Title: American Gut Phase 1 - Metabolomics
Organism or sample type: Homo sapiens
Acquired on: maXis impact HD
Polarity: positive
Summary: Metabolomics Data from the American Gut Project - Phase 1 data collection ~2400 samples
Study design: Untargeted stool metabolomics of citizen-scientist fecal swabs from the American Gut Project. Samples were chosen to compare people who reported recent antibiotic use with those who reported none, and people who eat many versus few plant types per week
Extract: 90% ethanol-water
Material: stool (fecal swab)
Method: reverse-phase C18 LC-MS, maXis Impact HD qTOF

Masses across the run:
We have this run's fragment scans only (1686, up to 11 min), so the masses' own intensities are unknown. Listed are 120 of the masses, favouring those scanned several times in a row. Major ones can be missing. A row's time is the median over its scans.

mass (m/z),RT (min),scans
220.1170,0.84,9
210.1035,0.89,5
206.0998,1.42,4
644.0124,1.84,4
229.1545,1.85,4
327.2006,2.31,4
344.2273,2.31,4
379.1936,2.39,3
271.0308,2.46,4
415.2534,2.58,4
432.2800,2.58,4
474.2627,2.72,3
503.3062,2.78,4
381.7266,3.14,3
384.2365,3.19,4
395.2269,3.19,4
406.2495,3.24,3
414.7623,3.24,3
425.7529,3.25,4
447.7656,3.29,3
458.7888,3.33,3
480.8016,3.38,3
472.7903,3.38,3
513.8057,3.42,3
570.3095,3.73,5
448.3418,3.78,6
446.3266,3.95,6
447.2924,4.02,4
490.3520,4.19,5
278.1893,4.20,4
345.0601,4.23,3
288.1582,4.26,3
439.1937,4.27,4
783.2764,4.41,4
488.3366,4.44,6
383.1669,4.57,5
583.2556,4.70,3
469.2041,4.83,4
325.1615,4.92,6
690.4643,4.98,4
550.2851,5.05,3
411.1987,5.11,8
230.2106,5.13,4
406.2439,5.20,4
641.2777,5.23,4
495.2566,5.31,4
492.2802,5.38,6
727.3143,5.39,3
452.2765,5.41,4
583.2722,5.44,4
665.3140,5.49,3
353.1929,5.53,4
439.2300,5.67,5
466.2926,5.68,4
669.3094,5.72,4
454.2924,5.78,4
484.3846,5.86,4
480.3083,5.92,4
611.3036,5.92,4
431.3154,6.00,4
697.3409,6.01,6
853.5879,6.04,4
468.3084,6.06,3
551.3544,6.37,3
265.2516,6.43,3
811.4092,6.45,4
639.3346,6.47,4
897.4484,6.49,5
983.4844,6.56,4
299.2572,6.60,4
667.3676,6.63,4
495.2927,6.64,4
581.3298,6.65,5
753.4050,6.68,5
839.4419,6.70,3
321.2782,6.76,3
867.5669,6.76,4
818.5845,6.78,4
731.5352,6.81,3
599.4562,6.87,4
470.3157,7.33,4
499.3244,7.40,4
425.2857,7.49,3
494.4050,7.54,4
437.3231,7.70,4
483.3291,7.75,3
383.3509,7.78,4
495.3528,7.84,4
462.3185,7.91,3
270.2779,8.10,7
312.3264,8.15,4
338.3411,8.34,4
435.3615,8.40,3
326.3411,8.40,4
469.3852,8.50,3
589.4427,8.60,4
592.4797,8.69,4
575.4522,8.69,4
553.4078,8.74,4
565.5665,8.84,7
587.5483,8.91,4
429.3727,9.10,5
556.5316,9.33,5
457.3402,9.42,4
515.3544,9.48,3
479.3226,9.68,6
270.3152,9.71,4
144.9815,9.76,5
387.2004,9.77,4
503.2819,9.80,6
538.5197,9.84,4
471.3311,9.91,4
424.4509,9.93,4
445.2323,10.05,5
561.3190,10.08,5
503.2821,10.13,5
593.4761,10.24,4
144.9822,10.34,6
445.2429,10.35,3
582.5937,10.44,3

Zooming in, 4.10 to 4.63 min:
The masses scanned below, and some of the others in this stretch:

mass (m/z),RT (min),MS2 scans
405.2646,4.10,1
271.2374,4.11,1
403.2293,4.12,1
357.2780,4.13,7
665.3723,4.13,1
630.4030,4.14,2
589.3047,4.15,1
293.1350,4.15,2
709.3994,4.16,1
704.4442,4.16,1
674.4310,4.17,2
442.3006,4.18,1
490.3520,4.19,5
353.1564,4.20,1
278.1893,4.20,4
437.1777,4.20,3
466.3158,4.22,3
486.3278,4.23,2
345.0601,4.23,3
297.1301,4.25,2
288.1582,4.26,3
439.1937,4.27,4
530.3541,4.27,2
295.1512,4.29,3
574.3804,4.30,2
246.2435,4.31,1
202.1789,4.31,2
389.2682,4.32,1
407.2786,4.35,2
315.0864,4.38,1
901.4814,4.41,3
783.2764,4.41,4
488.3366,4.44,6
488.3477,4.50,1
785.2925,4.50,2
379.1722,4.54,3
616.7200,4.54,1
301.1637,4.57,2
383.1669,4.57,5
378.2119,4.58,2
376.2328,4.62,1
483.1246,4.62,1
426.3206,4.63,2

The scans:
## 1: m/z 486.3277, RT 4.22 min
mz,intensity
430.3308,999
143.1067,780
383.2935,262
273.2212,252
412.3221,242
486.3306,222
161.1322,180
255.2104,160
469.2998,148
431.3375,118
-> Ion formula probably C22H48NO10+. Some main peaks are unassigned, so the spectrum may be mixed.

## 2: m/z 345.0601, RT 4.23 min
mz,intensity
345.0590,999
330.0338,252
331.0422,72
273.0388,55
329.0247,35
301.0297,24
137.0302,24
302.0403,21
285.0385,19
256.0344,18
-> The ion is C17H13O8+. A better scan would help confirm this.

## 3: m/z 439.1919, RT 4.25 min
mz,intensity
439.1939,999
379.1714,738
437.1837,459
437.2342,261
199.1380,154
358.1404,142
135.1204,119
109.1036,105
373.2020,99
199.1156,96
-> Ion formula probably C20H32NaO9+. A better scan would help confirm this.

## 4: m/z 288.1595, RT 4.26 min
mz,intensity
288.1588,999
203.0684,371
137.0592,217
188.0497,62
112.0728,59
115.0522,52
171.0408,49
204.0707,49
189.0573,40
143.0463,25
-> The ion is C17H22NO3+. A better scan would help confirm this.

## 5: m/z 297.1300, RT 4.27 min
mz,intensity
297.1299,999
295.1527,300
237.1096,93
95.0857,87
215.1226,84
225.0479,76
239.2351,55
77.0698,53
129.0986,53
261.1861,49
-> The ion is C13H22NaO6+. A better scan would help confirm this.

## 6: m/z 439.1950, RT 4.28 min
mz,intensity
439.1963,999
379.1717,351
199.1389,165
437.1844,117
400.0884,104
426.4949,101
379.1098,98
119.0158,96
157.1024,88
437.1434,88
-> Losses from the precursor: C2H4O2 to 379.1717.

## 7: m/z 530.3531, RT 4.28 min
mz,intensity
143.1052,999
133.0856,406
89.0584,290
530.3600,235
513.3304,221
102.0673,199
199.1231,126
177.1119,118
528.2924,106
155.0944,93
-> Ion formula probably C24H52NO11+.

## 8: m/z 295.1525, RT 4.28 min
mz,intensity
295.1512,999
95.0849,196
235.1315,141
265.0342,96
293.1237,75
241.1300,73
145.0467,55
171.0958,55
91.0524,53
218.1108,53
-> Ion formula probably C14H24NaO5+. A better scan would help confirm this.

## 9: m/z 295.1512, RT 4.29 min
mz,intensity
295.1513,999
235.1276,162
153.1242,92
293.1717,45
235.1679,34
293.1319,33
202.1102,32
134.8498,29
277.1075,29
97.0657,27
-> Ion formula probably C14H24NaO5+. A better scan would help confirm this.

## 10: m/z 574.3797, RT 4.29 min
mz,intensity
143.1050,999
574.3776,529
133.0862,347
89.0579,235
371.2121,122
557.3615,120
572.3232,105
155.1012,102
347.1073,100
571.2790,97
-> Ion formula probably C26H56NO12+. Some main peaks are unassigned, so the spectrum may be mixed.

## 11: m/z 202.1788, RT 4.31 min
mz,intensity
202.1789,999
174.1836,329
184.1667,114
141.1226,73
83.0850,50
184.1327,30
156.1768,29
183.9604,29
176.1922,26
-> The ion is C11H24NO2+. A better scan would help confirm this.

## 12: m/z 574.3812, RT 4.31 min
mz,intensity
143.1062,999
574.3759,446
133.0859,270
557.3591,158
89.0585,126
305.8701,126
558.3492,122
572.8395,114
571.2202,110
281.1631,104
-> Ion formula probably C26H56NO12+. Confidence 0.81.
Peaks: 133.0859: C6H13O3+ | 143.1062: C8H15O2+ | 281.1631: C15H23NO4+• | 558.3492: C25H52NO12+ (loss of CH4) | 574.3759: C26H56NO12+ precursor

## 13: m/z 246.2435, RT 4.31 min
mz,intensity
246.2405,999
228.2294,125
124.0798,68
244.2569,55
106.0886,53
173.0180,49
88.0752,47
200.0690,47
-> Ion formula probably C14H32NO2+.

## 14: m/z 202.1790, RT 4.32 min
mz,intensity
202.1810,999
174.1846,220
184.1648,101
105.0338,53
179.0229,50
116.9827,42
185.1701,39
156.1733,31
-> Ion formula probably C11H24NO2+.

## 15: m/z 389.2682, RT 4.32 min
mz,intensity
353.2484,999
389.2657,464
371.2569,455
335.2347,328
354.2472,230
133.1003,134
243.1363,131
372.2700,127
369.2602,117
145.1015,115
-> Ion C24H37O4+, likely [M+H]+ of C24H36O4; structure open. Confidence 0.85.
Peaks: 133.1003: C10H13+ | 145.1015: C11H13+ | 243.1363: C16H19O2+ | 335.2347: C24H31O+ (loss of 3 H2O) | 353.2484: C24H33O2+ (loss of 2 H2O) | 371.2569: C24H35O3+ (loss of H2O) | 389.2657: C24H37O4+ precursor
Structure candidates, most likely first: 3,12-Diketocholanic acid, CC(CCC(=O)O)C1CCC2C3CCC4CC(=O)CCC4(C)C3CC(=O)C12C as [M+H]+, p=0.33 | 7-Ketodeoxycholic acid, CC(CCC(=O)O)C1CCC2C3C(=O)CC4CC(O)CCC4(C)C3CC(O)C12C as [M+H-H2O]+, p=0.08 | 7alpha-hydroxy-3-oxochol-4-en-24-oate, CC(CCC(=O)O)C1CCC2C3C(O)CC4=CC(=O)CCC4(C)C3CCC12C as [M+H]+, p=0.05 | other, p=0.54

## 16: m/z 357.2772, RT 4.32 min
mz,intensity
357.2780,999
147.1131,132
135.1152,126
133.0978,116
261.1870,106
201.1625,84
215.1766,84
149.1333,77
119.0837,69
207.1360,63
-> Ion formula probably C24H37O2+.

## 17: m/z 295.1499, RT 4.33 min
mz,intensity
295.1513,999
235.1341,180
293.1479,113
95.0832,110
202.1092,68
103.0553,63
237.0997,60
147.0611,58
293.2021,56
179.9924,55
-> Ion formula probably C14H24NaO5+. A better scan would help confirm this.

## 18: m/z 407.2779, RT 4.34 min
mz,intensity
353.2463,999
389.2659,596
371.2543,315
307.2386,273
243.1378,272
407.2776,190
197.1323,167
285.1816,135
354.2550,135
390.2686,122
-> The ion is C24H39O5+. A better scan would help confirm this. Confidence 0.98.
Peaks: 197.1323: C15H17+ | 353.2463: C24H33O2+ (loss of 3 H2O) | 354.2550: C24H34O2+• | 389.2659: C24H37O4+ (loss of H2O) | 407.2776: C24H39O5+ precursor

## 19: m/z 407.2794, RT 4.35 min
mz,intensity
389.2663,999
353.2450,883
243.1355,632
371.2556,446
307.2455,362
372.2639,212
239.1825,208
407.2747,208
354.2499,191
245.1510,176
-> Ion C24H39O5+, likely [M+H]+ of C24H38O5; structure open. Confidence 0.86.
Peaks: 307.2455: C16H35O5+ | 353.2450: C24H33O2+ (loss of 3 H2O) | 371.2556: C24H35O3+ (loss of 2 H2O) | 372.2639: C24H36O3+• | 389.2663: C24H37O4+ (loss of H2O) | 407.2747: C24H39O5+ precursor
Structure candidates for C24H38O5 [M+H]+, most likely first: 3-alpha-7-beta-12-keto, CC(CCC(=O)O)C1CCC2C3C(O)CC4CC(O)CCC4(C)C3CC(=O)C12C, p=0.26 | CC1CCC(=O)OC2CC3C4C(O)CC5CC(O)CCC5(C)C4CC(O)C3(C)C12, p=0.05 | 3alpha,12beta-Dihydroxy-11-oxo-5beta-cholan-24-oic Acid, CC(CCC(=O)O)C1CCC2C3CCC4CC(O)CCC4(C)C3C(=O)C(O)C12C, p=0.04 | other, p=0.65

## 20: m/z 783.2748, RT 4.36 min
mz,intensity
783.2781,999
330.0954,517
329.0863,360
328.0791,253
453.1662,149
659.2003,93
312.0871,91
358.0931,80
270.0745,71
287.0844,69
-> No confident match or formula.

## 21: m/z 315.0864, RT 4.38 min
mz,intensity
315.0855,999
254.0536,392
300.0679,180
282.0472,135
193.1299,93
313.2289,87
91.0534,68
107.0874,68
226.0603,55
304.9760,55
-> The ion is C17H15O6+.

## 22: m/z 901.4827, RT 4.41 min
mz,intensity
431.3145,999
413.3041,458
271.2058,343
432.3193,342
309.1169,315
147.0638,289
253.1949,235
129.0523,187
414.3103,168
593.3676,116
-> [M+H]+ of C45H72O18; a weak lead is CC1OC(OC2C(OC3CCC4(C)C(=CCC5C4CCC4(C)C5CC5OC6(CCC(CO)CO6)C(C)C54)C3)OC(CO)C(O)C2OC2OC(CO)C(O)C(O)C2O)C(O)C(O)C1O or something close to it. Confidence 0.52.
Peaks: 253.1949: C19H25+ | 271.2058: C19H27O+ | 309.1169: C12H21O9+ | 413.3041: C27H41O3+ | 431.3145: C27H43O4+ | 593.3676: C33H53O9+

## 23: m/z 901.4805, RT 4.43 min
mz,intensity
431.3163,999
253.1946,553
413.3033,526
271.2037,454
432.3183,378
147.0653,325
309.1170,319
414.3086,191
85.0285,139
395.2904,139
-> [M+H]+ of C45H72O18; a weak lead is CC1OC(OC2C(OC3CCC4(C)C(=CCC5C4CCC4(C)C5CC5OC6(CCC(CO)CO6)C(C)C54)C3)OC(CO)C(O)C2OC2OC(CO)C(O)C(O)C2O)C(O)C(O)C1O or something close to it. Confidence 0.52.
Peaks: 85.0285: C4H5O2+ | 147.0653: C6H11O4+ | 253.1946: C19H25+ | 271.2037: C19H27O+ | 309.1170: C12H21O9+ | 413.3033: C27H41O3+ | 431.3163: C27H43O4+

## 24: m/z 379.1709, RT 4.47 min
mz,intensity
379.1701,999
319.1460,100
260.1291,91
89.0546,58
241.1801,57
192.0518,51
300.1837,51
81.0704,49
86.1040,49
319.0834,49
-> Ion formula probably C18H28NaO7+. A better scan would help confirm this.

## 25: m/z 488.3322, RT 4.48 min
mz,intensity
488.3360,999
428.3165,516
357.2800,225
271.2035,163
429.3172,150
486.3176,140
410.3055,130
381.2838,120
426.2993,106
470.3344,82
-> No confident match or formula.

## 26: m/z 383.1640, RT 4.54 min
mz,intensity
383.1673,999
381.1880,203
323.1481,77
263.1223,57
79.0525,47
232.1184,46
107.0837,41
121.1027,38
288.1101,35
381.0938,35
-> Unassigned.

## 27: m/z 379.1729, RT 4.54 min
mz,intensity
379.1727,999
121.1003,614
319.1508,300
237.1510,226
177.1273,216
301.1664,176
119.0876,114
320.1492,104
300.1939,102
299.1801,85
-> Ion formula probably C18H28NaO7+. Confidence 0.57.
Peaks: 121.1003: C9H13+ | 177.1273: C12H17O+ | 319.1508: C16H24NaO5+ (loss of C2H4O2) | 379.1727: C18H28NaO7+ precursor

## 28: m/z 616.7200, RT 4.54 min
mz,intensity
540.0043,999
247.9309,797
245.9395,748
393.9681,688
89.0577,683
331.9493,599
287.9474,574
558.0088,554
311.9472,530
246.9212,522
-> Reads as inorganic or metal-containing ion. Confidence 0.80.

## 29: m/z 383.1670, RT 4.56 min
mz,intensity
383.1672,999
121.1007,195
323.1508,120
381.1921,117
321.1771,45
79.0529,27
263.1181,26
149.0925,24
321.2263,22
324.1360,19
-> Ion formula probably C17H28NaO8+.

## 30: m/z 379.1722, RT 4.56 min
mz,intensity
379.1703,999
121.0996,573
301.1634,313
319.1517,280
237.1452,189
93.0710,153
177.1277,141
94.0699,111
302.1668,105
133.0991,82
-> Losses from the precursor: C2H4O2 to 319.1517.

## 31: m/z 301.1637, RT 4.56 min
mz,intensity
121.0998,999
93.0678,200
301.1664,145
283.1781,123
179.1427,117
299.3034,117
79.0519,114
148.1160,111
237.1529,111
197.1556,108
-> The ion is C15H25O6+. A better scan would help confirm this.

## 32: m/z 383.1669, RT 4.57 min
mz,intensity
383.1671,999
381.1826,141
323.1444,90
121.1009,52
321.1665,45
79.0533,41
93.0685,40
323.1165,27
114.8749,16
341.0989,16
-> Ion formula probably C17H28NaO8+.

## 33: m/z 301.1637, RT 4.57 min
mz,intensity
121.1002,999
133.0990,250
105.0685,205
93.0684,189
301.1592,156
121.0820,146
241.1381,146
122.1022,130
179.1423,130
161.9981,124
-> The ion is C15H25O6+. A better scan would help confirm this.

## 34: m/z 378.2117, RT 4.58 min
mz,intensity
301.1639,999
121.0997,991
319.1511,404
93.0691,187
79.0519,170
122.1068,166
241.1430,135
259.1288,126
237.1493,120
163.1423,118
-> The ion is C17H32NO8+. A better scan would help confirm this.

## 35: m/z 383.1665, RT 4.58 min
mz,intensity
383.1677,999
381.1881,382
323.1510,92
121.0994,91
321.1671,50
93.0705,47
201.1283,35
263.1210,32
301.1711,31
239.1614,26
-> Ion formula probably C17H28NaO8+. A better scan would help confirm this.

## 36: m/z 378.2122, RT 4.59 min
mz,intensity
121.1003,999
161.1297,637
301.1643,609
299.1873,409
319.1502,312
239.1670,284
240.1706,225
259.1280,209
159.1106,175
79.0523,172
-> The ion is C17H32NO8+. A better scan would help confirm this.

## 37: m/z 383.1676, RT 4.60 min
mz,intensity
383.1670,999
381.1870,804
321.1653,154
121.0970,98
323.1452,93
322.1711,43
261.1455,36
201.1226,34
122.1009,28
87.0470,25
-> Ion formula probably C17H28NaO8+. A better scan would help confirm this.

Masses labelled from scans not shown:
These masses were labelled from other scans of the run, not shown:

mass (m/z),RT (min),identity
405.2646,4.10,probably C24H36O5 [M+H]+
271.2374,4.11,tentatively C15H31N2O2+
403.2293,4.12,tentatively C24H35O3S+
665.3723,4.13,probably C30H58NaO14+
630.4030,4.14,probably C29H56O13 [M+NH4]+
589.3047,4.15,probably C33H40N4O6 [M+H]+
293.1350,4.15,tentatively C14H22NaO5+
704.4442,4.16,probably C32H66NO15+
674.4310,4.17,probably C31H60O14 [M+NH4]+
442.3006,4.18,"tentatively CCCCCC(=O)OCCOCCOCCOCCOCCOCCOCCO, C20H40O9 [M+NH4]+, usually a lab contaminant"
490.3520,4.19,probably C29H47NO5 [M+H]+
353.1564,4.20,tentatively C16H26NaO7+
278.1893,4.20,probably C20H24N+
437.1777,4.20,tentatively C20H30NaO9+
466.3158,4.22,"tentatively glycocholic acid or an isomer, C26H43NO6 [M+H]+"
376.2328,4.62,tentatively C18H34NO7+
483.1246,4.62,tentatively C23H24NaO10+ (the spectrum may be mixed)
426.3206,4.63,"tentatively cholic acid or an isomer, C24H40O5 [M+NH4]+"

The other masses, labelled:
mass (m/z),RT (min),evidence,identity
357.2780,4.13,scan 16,tentatively C24H37O2+
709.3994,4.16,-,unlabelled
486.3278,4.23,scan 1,tentatively C22H48NO10+ (the spectrum may be mixed)
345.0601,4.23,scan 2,probably C17H13O8+
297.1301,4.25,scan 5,probably C13H22NaO6+
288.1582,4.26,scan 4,probably C17H22NO3+
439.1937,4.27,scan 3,tentatively C20H32NaO9+
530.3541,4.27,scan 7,tentatively C24H52NO11+
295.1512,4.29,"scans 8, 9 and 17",tentatively C14H24NaO5+
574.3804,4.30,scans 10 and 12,tentatively C26H56NO12+ (the spectrum may be mixed)
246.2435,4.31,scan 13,tentatively C14H32NO2+
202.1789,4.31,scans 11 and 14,probably C11H24NO2+
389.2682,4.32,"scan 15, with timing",probably [M+H-H2O]+ of the molecule that gives 407.2786 (C24H38O5)
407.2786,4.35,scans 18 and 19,probably C24H38O5 [M+H]+
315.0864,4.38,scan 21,probably C17H15O6+
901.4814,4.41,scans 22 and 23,"tentatively CC1OC(OC2C(OC3CCC4(C)C(=CCC5C4CCC4(C)C5CC5OC6(CCC(CO)CO6)C(C)C54)C3)OC(CO)C(O)C2OC2OC(CO)C(O)C(O)C2O)C(O)C(O)C1O or an isomer, C45H72O18 [M+H]+"
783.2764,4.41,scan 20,unlabelled
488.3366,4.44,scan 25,unlabelled
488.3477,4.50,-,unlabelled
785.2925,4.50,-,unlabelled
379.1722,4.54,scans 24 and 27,tentatively C18H28NaO7+
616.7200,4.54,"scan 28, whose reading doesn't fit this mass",unlabelled
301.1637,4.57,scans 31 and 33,probably C15H25O6+
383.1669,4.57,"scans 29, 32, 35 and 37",tentatively C17H28NaO8+
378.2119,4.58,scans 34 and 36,probably C17H32NO8+

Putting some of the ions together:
- At 4.35 min, 2 masses probably come from one molecule, C24H38O5: 407.2786 [M+H]+ and 389.2682 [M+H-H2O]+.